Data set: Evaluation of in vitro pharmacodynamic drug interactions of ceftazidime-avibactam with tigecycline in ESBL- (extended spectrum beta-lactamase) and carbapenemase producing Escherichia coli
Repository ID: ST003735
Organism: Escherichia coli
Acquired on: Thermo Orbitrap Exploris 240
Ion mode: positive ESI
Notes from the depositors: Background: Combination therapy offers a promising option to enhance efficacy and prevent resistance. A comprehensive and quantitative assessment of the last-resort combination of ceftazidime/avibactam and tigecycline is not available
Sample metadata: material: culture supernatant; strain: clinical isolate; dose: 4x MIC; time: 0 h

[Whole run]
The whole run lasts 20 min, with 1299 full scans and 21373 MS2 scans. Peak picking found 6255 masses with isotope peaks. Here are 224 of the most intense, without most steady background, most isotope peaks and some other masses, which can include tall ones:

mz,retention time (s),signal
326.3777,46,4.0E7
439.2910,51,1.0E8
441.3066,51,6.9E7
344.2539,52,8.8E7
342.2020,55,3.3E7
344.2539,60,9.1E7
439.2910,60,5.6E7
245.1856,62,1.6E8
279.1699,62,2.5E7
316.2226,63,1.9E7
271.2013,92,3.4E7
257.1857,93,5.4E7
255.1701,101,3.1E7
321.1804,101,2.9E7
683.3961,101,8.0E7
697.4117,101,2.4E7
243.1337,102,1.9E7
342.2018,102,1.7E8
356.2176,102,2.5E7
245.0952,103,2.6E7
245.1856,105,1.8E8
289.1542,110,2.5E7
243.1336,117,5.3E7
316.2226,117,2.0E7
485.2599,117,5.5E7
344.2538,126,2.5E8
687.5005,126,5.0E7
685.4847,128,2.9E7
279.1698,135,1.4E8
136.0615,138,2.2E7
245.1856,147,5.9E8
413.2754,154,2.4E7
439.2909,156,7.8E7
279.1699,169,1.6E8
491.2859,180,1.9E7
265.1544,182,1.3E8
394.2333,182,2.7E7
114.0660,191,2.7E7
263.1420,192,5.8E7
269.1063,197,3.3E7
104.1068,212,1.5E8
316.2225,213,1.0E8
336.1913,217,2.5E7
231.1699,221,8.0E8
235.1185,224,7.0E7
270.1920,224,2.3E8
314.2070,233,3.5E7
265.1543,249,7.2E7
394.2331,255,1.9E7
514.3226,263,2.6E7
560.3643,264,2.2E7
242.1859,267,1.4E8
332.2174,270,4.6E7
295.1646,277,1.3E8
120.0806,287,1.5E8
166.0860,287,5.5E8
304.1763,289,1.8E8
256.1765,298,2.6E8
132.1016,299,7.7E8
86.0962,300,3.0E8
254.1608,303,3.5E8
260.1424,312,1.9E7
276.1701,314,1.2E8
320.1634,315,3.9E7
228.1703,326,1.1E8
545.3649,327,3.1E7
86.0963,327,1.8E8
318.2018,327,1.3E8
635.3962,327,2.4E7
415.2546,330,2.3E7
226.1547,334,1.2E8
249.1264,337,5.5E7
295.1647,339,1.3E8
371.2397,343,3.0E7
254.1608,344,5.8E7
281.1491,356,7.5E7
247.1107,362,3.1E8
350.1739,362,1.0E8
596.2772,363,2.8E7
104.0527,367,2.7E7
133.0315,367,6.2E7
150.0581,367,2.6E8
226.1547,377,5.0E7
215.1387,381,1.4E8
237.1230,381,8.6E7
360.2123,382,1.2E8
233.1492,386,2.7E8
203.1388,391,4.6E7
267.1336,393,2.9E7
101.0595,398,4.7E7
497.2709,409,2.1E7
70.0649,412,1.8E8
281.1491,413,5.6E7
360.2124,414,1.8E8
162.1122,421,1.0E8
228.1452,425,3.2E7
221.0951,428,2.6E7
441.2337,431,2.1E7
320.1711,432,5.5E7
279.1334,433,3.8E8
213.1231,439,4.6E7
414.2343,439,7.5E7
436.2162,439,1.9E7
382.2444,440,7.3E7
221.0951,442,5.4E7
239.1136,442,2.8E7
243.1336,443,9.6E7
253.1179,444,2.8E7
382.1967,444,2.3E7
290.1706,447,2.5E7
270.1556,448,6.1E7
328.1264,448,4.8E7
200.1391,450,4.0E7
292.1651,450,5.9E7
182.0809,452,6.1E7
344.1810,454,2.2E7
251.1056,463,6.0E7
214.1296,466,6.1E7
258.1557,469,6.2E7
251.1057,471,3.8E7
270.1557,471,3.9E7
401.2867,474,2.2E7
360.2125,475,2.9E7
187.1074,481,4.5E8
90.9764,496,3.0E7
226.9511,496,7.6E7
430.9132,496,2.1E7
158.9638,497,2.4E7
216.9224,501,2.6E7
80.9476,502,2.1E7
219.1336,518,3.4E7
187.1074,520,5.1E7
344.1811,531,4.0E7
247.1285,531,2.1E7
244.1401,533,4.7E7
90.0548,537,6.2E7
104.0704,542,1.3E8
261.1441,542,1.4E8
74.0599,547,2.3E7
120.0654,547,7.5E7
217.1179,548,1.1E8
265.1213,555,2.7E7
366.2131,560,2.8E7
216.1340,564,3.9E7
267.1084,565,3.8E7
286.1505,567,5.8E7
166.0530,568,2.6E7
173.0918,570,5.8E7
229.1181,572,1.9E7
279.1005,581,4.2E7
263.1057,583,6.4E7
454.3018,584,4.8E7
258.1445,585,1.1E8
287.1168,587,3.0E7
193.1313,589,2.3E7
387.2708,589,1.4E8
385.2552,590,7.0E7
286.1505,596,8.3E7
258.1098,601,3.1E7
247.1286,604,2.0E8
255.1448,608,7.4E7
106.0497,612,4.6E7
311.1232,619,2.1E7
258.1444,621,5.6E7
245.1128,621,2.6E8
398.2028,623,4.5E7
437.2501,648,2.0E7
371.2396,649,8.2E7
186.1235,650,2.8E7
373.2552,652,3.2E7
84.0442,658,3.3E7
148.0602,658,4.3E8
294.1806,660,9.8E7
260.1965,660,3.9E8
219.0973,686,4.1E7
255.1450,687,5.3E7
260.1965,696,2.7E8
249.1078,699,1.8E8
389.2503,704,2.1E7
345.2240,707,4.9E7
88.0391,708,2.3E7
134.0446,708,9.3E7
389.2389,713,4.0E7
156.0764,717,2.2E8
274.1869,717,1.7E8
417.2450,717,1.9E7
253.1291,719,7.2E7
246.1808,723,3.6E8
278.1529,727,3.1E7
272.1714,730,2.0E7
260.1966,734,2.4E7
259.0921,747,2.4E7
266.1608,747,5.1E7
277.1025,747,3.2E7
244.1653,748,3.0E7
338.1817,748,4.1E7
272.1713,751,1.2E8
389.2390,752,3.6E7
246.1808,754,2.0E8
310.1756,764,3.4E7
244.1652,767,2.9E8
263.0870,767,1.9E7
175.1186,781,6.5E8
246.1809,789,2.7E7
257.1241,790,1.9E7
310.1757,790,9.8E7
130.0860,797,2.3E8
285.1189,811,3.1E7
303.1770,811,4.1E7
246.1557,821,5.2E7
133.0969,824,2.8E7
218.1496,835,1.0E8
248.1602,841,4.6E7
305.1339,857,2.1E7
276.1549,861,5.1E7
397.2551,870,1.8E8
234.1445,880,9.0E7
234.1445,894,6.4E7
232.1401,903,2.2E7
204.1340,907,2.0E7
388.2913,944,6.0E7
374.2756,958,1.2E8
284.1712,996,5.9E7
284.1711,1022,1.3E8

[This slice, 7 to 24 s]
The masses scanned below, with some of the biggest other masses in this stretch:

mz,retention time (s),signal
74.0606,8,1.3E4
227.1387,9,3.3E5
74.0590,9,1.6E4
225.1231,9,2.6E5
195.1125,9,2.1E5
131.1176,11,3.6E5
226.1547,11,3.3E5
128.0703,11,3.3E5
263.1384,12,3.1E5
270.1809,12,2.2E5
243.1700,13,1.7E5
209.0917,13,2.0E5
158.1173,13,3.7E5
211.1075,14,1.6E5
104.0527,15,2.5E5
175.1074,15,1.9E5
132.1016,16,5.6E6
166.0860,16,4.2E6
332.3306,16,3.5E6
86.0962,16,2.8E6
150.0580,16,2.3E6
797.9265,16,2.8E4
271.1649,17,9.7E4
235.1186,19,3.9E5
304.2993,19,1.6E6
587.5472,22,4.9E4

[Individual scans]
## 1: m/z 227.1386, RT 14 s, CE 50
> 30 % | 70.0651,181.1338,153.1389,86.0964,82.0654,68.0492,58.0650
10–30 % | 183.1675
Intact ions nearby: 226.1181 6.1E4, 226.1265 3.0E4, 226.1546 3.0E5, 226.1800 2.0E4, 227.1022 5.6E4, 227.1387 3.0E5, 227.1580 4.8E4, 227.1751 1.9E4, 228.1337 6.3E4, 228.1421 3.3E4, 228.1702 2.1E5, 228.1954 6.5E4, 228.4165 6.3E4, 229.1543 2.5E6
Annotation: Likely formula C11H18N2O3 ([M+H]+, ion C11H19N2O3+). Likely class: Carboxylic acids and derivatives.
Peak formulas, by exact mass: m/z 181.1338 C10H17N2O+; m/z 153.1389 C9H17N2+; m/z 86.0964 C5H12N+; m/z 82.0654 C5H8N+; m/z 70.0651 C4H8N+; m/z 68.0492 C4H6N+; m/z 58.0650 C3H8N+
Chance of each structure for C11H18N2O3 [M+H]+: cyclo(L-Leu-L-4-Hyp), CC(C)CC1NC(=O)C2CC(O)CN2C1=O, p=12%; CC(C)CC1NC(=O)C2C(O)CCN2C1=O, p=10%; CCC(C)C1NC(=O)C2C(O)CCN2C1=O, p=7%; CCC(C)C1NC(=O)C2CCC(O)N2C1=O, p=4%; Staphyloamide A, CCC(C)C1NC(=O)C2(O)CCCN2C1=O, p=4%; not listed, p=63%

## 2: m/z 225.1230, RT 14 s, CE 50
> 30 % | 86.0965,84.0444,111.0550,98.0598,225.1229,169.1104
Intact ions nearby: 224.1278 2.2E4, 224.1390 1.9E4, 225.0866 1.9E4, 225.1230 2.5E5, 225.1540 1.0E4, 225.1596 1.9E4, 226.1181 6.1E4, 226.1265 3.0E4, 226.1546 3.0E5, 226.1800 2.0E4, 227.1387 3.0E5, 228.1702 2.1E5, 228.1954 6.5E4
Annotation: The ion is C11H17N2O3+.
Peak formulas, by exact mass: m/z 225.1229 precursor; m/z 111.0550 C5H7N2O+; m/z 98.0598 C5H8NO+; m/z 86.0965 C5H12N+; m/z 84.0444 C4H6NO+

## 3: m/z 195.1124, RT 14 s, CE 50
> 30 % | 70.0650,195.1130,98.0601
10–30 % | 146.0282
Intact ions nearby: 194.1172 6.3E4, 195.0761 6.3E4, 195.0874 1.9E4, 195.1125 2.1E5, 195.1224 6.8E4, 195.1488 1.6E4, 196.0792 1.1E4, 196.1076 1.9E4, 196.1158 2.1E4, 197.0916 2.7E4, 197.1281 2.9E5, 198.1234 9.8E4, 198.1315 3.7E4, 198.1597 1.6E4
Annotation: The ion is C10H15N2O2+.
Peak formulas, by exact mass: m/z 195.1130 precursor; m/z 98.0601 C5H8NO+; m/z 70.0650 C4H8N+

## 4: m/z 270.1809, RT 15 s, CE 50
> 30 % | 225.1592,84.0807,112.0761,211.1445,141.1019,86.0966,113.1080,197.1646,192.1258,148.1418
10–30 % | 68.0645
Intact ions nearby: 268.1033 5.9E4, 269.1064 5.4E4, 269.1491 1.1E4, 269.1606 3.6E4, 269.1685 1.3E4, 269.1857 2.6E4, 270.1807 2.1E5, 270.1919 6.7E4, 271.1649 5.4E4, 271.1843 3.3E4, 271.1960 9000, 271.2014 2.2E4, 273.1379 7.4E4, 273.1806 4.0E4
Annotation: The ion is C13H24N3O3+. Likely class: Carboxylic acids and derivatives.
Peak formulas, by exact mass: m/z 225.1592 C12H21N2O2+; m/z 211.1445 C11H19N2O2+; m/z 197.1646 C11H21N2O+; m/z 192.1258 C11H16N2O+•; m/z 141.1019 C7H13N2O+; m/z 113.1080 C6H13N2+; m/z 112.0761 C6H10NO+; m/z 86.0966 C5H12N+; m/z 84.0807 C5H10N+

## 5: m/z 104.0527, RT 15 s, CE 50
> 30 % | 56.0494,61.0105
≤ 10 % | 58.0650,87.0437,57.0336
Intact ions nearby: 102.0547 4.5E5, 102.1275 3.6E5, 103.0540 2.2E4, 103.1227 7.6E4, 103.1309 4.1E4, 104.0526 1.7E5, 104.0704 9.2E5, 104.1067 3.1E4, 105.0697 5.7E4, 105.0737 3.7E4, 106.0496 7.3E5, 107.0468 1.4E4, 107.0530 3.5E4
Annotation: The ion is C4H10NS+. Possibly formed in the source.
Peak formulas, by exact mass: m/z 61.0105 C2H5S+; m/z 58.0650 C3H8N+; m/z 56.0494 C3H6N+

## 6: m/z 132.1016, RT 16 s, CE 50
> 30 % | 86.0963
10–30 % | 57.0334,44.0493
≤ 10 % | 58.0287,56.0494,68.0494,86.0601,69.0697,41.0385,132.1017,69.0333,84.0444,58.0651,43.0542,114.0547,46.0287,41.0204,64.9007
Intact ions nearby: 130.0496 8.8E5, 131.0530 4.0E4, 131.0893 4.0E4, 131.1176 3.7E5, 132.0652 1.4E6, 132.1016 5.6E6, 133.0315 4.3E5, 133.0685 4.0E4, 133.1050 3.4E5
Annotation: [M+H]+ of C6H13NO2. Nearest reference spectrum Leucine, CC(C)CC(N)C(=O)O; the fit is partial, so an isomer is as likely. Class: Organic acids and derivatives > Carboxylic acids and derivatives.
Peak formulas, by exact mass: m/z 132.1017 precursor; m/z 86.0963 C5H12N+; m/z 69.0697 C5H9+; m/z 44.0493 C2H6N+; m/z 43.0542 C3H7+; m/z 41.0385 C3H5+

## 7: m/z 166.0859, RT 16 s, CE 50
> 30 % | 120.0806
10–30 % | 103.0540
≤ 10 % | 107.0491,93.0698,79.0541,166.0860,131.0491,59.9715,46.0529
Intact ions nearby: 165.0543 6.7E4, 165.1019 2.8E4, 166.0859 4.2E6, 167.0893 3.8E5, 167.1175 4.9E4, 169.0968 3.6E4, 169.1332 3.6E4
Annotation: Putatively Phenylalanine (C9H11NO2, [M+H]+): NC(Cc1ccccc1)C(=O)O. Belongs to Organic acids and derivatives / Carboxylic acids and derivatives.
Peak formulas, by exact mass: m/z 166.0860 precursor; m/z 131.0491 C9H7O+; m/z 120.0806 C8H10N+; m/z 107.0491 C7H7O+; m/z 103.0540 C8H7+; m/z 93.0698 C7H9+; m/z 79.0541 C6H7+

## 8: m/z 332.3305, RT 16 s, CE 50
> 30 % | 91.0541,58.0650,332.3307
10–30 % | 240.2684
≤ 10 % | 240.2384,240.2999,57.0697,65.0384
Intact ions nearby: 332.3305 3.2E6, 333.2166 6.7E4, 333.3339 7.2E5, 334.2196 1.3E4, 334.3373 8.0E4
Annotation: The ion is C23H42N+. Likely class: Benzene and substituted derivatives.
Peak formulas, by exact mass: m/z 332.3307 precursor; m/z 240.2684 C16H34N+; m/z 91.0541 C7H7+; m/z 58.0650 C3H8N+

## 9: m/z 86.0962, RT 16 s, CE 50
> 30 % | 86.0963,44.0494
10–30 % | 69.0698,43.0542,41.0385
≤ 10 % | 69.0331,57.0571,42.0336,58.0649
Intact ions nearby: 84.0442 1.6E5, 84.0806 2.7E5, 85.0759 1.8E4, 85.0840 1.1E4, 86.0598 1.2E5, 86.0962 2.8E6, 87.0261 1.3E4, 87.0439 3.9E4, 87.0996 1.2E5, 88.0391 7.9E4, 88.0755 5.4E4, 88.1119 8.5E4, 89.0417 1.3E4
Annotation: The ion is C5H12N+. Possibly formed in the source.
Peak formulas, by exact mass: m/z 86.0963 precursor; m/z 69.0698 C5H9+; m/z 58.0649 C3H8N+; m/z 44.0494 C2H6N+; m/z 43.0542 C3H7+; m/z 42.0336 C2H4N+; m/z 41.0385 C3H5+

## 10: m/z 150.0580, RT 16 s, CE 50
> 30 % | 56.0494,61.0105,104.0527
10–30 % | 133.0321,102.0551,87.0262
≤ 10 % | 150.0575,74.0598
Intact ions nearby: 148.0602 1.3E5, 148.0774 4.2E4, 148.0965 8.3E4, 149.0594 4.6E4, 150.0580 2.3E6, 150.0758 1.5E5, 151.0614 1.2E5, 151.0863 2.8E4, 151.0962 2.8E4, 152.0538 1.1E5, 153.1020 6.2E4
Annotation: Putatively Methionine (C5H11NO2S, [M+H]+): CSCCC(N)C(=O)O. Compound class: Organic acids and derivatives > Carboxylic acids and derivatives.
Peak formulas, by exact mass: m/z 150.0575 precursor; m/z 133.0321 C5H9O2S+; m/z 104.0527 C4H10NS+; m/z 102.0551 C4H8NO2+; m/z 87.0262 C4H7S+; m/z 74.0598 C3H8NO+; m/z 61.0105 C2H5S+; m/z 56.0494 C3H6N+

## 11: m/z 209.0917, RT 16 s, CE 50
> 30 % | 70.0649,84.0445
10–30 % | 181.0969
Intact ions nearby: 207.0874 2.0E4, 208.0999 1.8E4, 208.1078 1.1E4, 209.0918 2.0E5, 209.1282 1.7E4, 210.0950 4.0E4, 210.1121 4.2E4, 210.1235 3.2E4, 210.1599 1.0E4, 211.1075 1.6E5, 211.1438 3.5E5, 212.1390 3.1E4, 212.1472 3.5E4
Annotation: The ion is C10H13N2O3+. Likely class: Carboxylic acids and derivatives.
Peak formulas, by exact mass: m/z 181.0969 C9H13N2O2+; m/z 84.0445 C4H6NO+; m/z 70.0649 C4H8N+
Chance of each structure: 1,7-diazatricyclo[7.3.0.03,7]dodecane-2,6,8-trione, O=C1C2CCC(=O)N2C(=O)C2CCCN12 as [M+H]+, p=21%; Cyclo(Pro-Glu), O=C(O)CCC1NC(=O)C2CCCN2C1=O as [M+H-H2O]+, p=10%; PyroGlu-Pro, O=C1CCC(C(=O)N2CCCC2C(=O)O)N1 as [M+H-H2O]+, p=6%; not listed, p=63%

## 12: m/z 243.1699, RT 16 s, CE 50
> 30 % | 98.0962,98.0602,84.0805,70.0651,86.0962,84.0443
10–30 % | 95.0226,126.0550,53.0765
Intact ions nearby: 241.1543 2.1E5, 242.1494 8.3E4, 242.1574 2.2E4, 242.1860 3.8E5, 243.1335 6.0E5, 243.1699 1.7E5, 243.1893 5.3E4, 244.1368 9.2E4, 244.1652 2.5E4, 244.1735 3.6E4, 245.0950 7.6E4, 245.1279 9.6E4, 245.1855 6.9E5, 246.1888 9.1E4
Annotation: The ion is C12H23N2O3+.
Peak formulas, by exact mass: m/z 126.0550 C6H8NO2+; m/z 98.0962 C6H12N+; m/z 98.0602 C5H8NO+; m/z 86.0962 C5H12N+; m/z 84.0805 C5H10N+; m/z 84.0443 C4H6NO+; m/z 70.0651 C4H8N+

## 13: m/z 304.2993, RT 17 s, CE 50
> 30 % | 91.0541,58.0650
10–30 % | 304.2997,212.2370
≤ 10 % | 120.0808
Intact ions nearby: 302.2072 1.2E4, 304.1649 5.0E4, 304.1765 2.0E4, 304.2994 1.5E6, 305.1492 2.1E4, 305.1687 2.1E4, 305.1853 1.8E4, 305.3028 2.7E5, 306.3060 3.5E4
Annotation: Benzododecinium, CCCCCCCCCCCC[N+](C)(C)Cc1ccccc1 or a close isomer (C21H38N, [M]+). Likely class: Benzene and substituted derivatives.
Peak formulas, by exact mass: m/z 304.2997 precursor; m/z 212.2370 C14H30N+; m/z 91.0541 C7H7+; m/z 58.0650 C3H8N+

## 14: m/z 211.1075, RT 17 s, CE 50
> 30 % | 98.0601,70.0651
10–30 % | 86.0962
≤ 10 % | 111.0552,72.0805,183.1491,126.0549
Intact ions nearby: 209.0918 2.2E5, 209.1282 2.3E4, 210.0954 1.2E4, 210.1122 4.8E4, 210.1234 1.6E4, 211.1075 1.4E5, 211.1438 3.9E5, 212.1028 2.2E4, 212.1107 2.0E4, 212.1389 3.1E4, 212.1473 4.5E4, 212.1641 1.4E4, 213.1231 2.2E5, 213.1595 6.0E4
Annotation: The ion is C10H15N2O3+.
Peak formulas, by exact mass: m/z 126.0549 C6H8NO2+; m/z 111.0552 C5H7N2O+; m/z 98.0601 C5H8NO+; m/z 86.0962 C5H12N+; m/z 72.0805 C4H10N+; m/z 70.0651 C4H8N+
Chance of each structure for C10H14N2O3 [M+H]+: Cyclic-Pro-hyp, O=C1C2CC(O)CN2C(=O)C2CCCN12, p=10%; not listed, p=90%

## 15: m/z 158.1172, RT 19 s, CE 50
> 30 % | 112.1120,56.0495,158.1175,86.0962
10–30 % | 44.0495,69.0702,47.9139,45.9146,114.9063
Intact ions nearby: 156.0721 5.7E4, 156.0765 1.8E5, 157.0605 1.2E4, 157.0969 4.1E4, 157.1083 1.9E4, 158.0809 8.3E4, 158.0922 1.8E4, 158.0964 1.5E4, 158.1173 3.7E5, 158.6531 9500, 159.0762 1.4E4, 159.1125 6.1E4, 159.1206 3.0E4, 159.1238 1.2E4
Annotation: Likely formula C8H15NO2 ([M+H]+, ion C8H16NO2+). Likely class: Carboxylic acids and derivatives.
Peak formulas, by exact mass: m/z 158.1175 precursor; m/z 112.1120 C7H14N+; m/z 86.0962 C5H12N+; m/z 69.0702 C5H9+; m/z 56.0495 C3H6N+; m/z 44.0495 C2H6N+
Chance of each structure for C8H15NO2 [M+H]+: 2-(ethenylamino)-4-methylpentanoic acid, C=CNC(CC(C)C)C(=O)O, p=15%; 2-methyl-4-(2-methylpropyl)-1,3-oxazolidin-5-one, CC(C)CC1NC(C)OC1=O, p=9%; 2-(pentylideneamino)propanoic acid, CCCCC=NC(C)C(=O)O, p=6%; C=CNC(C(=O)O)C(C)CC (in silico), p=5%; not listed, p=65%

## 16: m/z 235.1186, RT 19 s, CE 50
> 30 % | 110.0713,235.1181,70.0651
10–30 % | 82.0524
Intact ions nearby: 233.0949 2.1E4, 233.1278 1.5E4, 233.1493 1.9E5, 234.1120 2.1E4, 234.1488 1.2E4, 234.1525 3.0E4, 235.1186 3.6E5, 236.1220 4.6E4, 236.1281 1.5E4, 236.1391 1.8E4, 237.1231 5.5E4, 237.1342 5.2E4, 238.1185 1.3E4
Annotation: [M+H]+ of C11H14N4O2, probably Cyclo(his-pro), O=C1C(Cc2cnc[nH]2)N=C(O)C2CCCN12. Likely class: Carboxylic acids and derivatives.
Peak formulas, by exact mass: m/z 235.1181 precursor; m/z 110.0713 C5H8N3+ histidine immonium; m/z 70.0651 C4H8N+ pyrrolinium (proline/pyrrolidine immonium)
Chance of each structure for C11H14N4O2 [M+H]+: Cyclo(his-pro), O=C1C(Cc2cnc[nH]2)N=C(O)C2CCCN12, p=85%; not listed, p=15%

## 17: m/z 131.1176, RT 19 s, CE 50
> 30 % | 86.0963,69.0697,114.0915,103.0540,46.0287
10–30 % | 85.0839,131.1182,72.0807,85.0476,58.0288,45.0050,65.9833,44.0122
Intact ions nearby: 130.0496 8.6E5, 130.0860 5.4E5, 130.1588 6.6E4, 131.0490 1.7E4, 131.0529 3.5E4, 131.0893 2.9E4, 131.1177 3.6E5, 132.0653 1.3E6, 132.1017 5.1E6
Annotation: Likely formula C6H14N2O ([M+H]+, ion C6H15N2O+). Likely class: Carboxylic acids and derivatives.
Peak formulas, by exact mass: m/z 131.1182 precursor; m/z 114.0915 C6H12NO+; m/z 86.0963 C5H12N+; m/z 72.0807 C4H10N+; m/z 69.0697 C5H9+; m/z 58.0288 C2H4NO+; m/z 46.0287 CH4NO+; m/z 44.0122 CH2NO+
Chance of each structure for C6H14N2O [M+H]+: N-(5-aminopentyl)formamide, NCCCCCNC=O, p=45%; not listed, p=55%

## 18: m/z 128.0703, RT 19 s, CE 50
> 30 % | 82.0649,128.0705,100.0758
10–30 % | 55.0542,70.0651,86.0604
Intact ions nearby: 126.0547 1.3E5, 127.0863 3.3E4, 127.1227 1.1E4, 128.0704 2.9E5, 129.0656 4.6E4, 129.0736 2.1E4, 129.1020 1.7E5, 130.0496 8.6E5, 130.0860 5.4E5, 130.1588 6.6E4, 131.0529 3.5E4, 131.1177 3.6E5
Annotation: Likely formula C6H9NO2 ([M+H]+, ion C6H10NO2+).
Peak formulas, by exact mass: m/z 128.0705 precursor; m/z 100.0758 C5H10NO+; m/z 86.0604 C4H8NO+; m/z 82.0649 C5H8N+; m/z 70.0651 C4H8N+; m/z 55.0542 C4H7+

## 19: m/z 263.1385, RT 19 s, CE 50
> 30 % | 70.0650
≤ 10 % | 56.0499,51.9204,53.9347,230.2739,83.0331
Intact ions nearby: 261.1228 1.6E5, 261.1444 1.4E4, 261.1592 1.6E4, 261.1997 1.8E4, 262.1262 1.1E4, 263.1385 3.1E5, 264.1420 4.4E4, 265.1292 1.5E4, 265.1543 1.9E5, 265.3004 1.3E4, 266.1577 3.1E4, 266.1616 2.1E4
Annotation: Likely formula C14H18N2O3 ([M+H]+, ion C14H19N2O3+). A better scan would help confirm this.
Peak formulas, by exact mass: m/z 70.0650 C4H8N+; m/z 56.0499 C3H6N+
Chance of each structure for C14H18N2O3 [M+H]+: Prolylyphenylalanine, O=C(O)C(Cc1ccccc1)NC(=O)C1CCCN1, p=29%; not listed, p=71%

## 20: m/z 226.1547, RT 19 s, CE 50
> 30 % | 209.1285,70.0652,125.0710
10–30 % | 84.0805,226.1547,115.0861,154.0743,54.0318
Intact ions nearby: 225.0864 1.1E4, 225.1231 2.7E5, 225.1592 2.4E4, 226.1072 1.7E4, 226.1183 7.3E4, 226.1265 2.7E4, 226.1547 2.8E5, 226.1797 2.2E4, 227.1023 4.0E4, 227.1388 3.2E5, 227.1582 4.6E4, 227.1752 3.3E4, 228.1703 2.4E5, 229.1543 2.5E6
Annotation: Likely formula C11H19N3O2 ([M+H]+, ion C11H20N3O2+). Likely class: Carboxylic acids and derivatives.
Peak formulas, by exact mass: m/z 226.1547 precursor; m/z 209.1285 C11H17N2O2+; m/z 154.0743 C7H10N2O2+•; m/z 125.0710 C6H9N2O+; m/z 115.0861 C5H11N2O+; m/z 84.0805 C5H10N+; m/z 70.0652 C4H8N+

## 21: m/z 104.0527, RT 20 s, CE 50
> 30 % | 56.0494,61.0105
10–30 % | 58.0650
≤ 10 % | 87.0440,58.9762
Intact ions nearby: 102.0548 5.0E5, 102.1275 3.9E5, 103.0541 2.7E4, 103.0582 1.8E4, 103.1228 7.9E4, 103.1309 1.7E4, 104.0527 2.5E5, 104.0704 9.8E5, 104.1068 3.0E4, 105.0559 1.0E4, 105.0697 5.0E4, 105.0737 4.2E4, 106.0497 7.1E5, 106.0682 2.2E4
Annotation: The ion is C4H10NS+. Possibly formed in the source.
Peak formulas, by exact mass: m/z 61.0105 C2H5S+; m/z 58.0650 C3H8N+; m/z 56.0494 C3H6N+

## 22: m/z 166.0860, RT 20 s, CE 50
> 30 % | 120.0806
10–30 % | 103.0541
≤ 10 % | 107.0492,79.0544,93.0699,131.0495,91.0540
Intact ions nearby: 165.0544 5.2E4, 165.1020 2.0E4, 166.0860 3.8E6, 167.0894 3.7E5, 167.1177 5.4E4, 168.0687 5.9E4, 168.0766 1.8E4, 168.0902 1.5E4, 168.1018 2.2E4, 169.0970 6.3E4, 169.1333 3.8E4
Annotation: [M+H]+, C9H11NO2, NC(Cc1ccccc1)C(=O)O, Phenylalanine [level 2] Isomers are not excluded. Compound class: Organic acids and derivatives / Carboxylic acids and derivatives.
Peak formulas, by exact mass: m/z 131.0495 C9H7O+; m/z 120.0806 C8H10N+; m/z 107.0492 C7H7O+; m/z 103.0541 C8H7+; m/z 93.0699 C7H9+; m/z 91.0540 C7H7+; m/z 79.0544 C6H7+

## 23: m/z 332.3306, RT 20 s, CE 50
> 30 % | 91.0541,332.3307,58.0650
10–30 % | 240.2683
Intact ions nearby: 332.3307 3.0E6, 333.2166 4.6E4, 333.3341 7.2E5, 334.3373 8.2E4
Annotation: Benzyl-dimethyl-tetradecylammonium, CCCCCCCCCCCCCC[N+](C)(C)Cc1ccccc1 or a close isomer (C23H42N, [M]+). Likely class: Benzene and substituted derivatives.
Peak formulas, by exact mass: m/z 332.3307 precursor; m/z 240.2683 C16H34N+; m/z 91.0541 C7H7+; m/z 58.0650 C3H8N+

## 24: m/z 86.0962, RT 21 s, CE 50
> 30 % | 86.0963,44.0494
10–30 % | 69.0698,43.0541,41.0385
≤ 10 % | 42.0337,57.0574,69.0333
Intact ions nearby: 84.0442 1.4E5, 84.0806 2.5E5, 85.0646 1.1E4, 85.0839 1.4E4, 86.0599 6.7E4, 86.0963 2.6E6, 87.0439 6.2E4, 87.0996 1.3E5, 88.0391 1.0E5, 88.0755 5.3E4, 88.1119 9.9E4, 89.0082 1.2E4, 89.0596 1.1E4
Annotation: The ion is C5H12N+. Possibly formed in the source.
Peak formulas, by exact mass: m/z 86.0963 precursor; m/z 69.0698 C5H9+; m/z 44.0494 C2H6N+; m/z 43.0541 C3H7+; m/z 42.0337 C2H4N+; m/z 41.0385 C3H5+

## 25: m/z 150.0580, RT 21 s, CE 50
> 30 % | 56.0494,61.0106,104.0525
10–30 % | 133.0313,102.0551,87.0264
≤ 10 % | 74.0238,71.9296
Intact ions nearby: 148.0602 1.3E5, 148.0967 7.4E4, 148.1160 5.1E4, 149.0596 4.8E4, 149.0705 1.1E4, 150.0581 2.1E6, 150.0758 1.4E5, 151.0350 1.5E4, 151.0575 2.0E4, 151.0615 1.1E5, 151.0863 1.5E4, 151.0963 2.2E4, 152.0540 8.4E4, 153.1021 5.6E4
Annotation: C5H11NO2S, seen as [M+H]+. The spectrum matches Methionine, CSCCC(N)C(=O)O (MSI level 2). Belongs to Carboxylic acids and derivatives.
Peak formulas, by exact mass: m/z 133.0313 C5H9O2S+; m/z 104.0525 C4H10NS+; m/z 102.0551 C4H8NO2+; m/z 87.0264 C4H7S+; m/z 74.0238 C2H4NO2+; m/z 61.0106 C2H5S+; m/z 56.0494 C3H6N+

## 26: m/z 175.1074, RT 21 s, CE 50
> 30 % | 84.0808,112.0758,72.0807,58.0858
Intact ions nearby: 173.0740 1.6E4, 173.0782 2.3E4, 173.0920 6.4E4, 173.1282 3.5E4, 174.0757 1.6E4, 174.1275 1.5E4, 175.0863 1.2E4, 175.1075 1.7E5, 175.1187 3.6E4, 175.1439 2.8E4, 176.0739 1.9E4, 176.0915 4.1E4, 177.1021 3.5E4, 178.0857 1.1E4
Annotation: Likely formula C7H14N2O3 ([M+H]+, ion C7H15N2O3+). Likely class: Carboxylic acids and derivatives.
Peak formulas, by exact mass: m/z 112.0758 C6H10NO+; m/z 84.0808 C5H10N+; m/z 72.0807 C4H10N+
Chance of each structure for C7H14N2O3 [M+H]+: N-epsilon-Formyl-L-lysine, NC(CCCCNC=O)C(=O)O, p=42%; not listed, p=58%

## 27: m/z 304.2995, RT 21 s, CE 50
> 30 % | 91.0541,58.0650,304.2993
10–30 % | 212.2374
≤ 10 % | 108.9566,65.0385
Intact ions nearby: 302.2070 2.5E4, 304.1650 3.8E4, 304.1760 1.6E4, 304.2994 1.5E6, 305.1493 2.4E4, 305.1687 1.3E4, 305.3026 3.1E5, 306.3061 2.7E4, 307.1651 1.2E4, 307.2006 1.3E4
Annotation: The ion is C21H38N+. Likely class: Benzene and substituted derivatives.
Peak formulas, by exact mass: m/z 304.2993 precursor; m/z 212.2374 C14H30N+; m/z 91.0541 C7H7+; m/z 58.0650 C3H8N+

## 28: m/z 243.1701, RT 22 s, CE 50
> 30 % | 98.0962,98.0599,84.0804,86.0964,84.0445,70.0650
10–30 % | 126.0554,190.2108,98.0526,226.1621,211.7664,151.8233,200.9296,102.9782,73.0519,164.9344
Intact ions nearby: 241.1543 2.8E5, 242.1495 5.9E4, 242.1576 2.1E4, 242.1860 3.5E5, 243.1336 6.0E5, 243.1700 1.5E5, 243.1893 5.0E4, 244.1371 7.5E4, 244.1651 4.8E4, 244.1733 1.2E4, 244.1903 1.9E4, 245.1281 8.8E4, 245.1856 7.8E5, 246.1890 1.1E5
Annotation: The ion is C12H23N2O3+.
Peak formulas, by exact mass: m/z 126.0554 C6H8NO2+; m/z 98.0962 C6H12N+; m/z 98.0599 C5H8NO+; m/z 86.0964 C5H12N+; m/z 84.0804 C5H10N+; m/z 84.0445 C4H6NO+; m/z 70.0650 C4H8N+

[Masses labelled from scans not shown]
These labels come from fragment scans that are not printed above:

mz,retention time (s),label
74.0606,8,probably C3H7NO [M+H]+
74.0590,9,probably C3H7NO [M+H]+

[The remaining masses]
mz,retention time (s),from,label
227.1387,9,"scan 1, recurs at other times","probably C11H18N2O3 [M+H]+ (perhaps background, or a peak's tail)"
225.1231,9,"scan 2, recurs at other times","C11H17N2O3+ (perhaps background, or a peak's tail)"
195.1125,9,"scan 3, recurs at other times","C10H15N2O2+ (perhaps background, or a peak's tail)"
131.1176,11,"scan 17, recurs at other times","probably C6H14N2O [M+H]+ (perhaps background, or a peak's tail)"
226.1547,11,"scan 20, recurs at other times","probably C11H19N3O2 [M+H]+ (perhaps background, or a peak's tail)"
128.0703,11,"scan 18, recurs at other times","probably C6H9NO2 [M+H]+ (perhaps background, or a peak's tail)"
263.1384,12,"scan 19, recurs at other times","probably C14H18N2O3 [M+H]+ (perhaps background, or a peak's tail)"
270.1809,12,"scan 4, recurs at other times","C13H24N3O3+ (perhaps background, or a peak's tail)"
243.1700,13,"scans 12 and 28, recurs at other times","C12H23N2O3+ (perhaps background, or a peak's tail)"
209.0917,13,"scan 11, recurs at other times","C10H13N2O3+ (perhaps background, or a peak's tail)"
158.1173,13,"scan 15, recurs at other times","probably C8H15NO2 [M+H]+ (perhaps background, or a peak's tail)"
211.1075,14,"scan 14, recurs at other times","C10H15N2O3+ (perhaps background, or a peak's tail)"
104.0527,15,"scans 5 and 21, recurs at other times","C4H10NS+ (perhaps background, or a peak's tail)"
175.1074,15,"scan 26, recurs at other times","probably C7H14N2O3 [M+H]+ (perhaps background, or a peak's tail)"
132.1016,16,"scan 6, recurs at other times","tentatively Leucine or an isomer, C6H13NO2 [M+H]+ (perhaps background, or a peak's tail)"
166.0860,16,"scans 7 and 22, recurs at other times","putatively Phenylalanine, C9H11NO2 [M+H]+ (perhaps background, or a peak's tail)"
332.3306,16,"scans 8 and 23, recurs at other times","Benzyl-dimethyl-tetradecylammonium or an isomer, C23H42N [M]+, usually a lab contaminant (perhaps background, or a peak's tail)"
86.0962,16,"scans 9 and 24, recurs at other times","C5H12N+ (perhaps background, or a peak's tail)"
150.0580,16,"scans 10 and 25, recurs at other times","putatively Methionine, C5H11NO2S [M+H]+ (perhaps background, or a peak's tail)"
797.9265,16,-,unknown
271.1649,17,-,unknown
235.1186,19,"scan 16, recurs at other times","likely Cyclo(his-pro), C11H14N4O2 [M+H]+ (perhaps background, or a peak's tail)"
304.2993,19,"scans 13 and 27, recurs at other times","Benzododecinium or an isomer, C21H38N [M]+, usually a lab contaminant (perhaps background, or a peak's tail)"
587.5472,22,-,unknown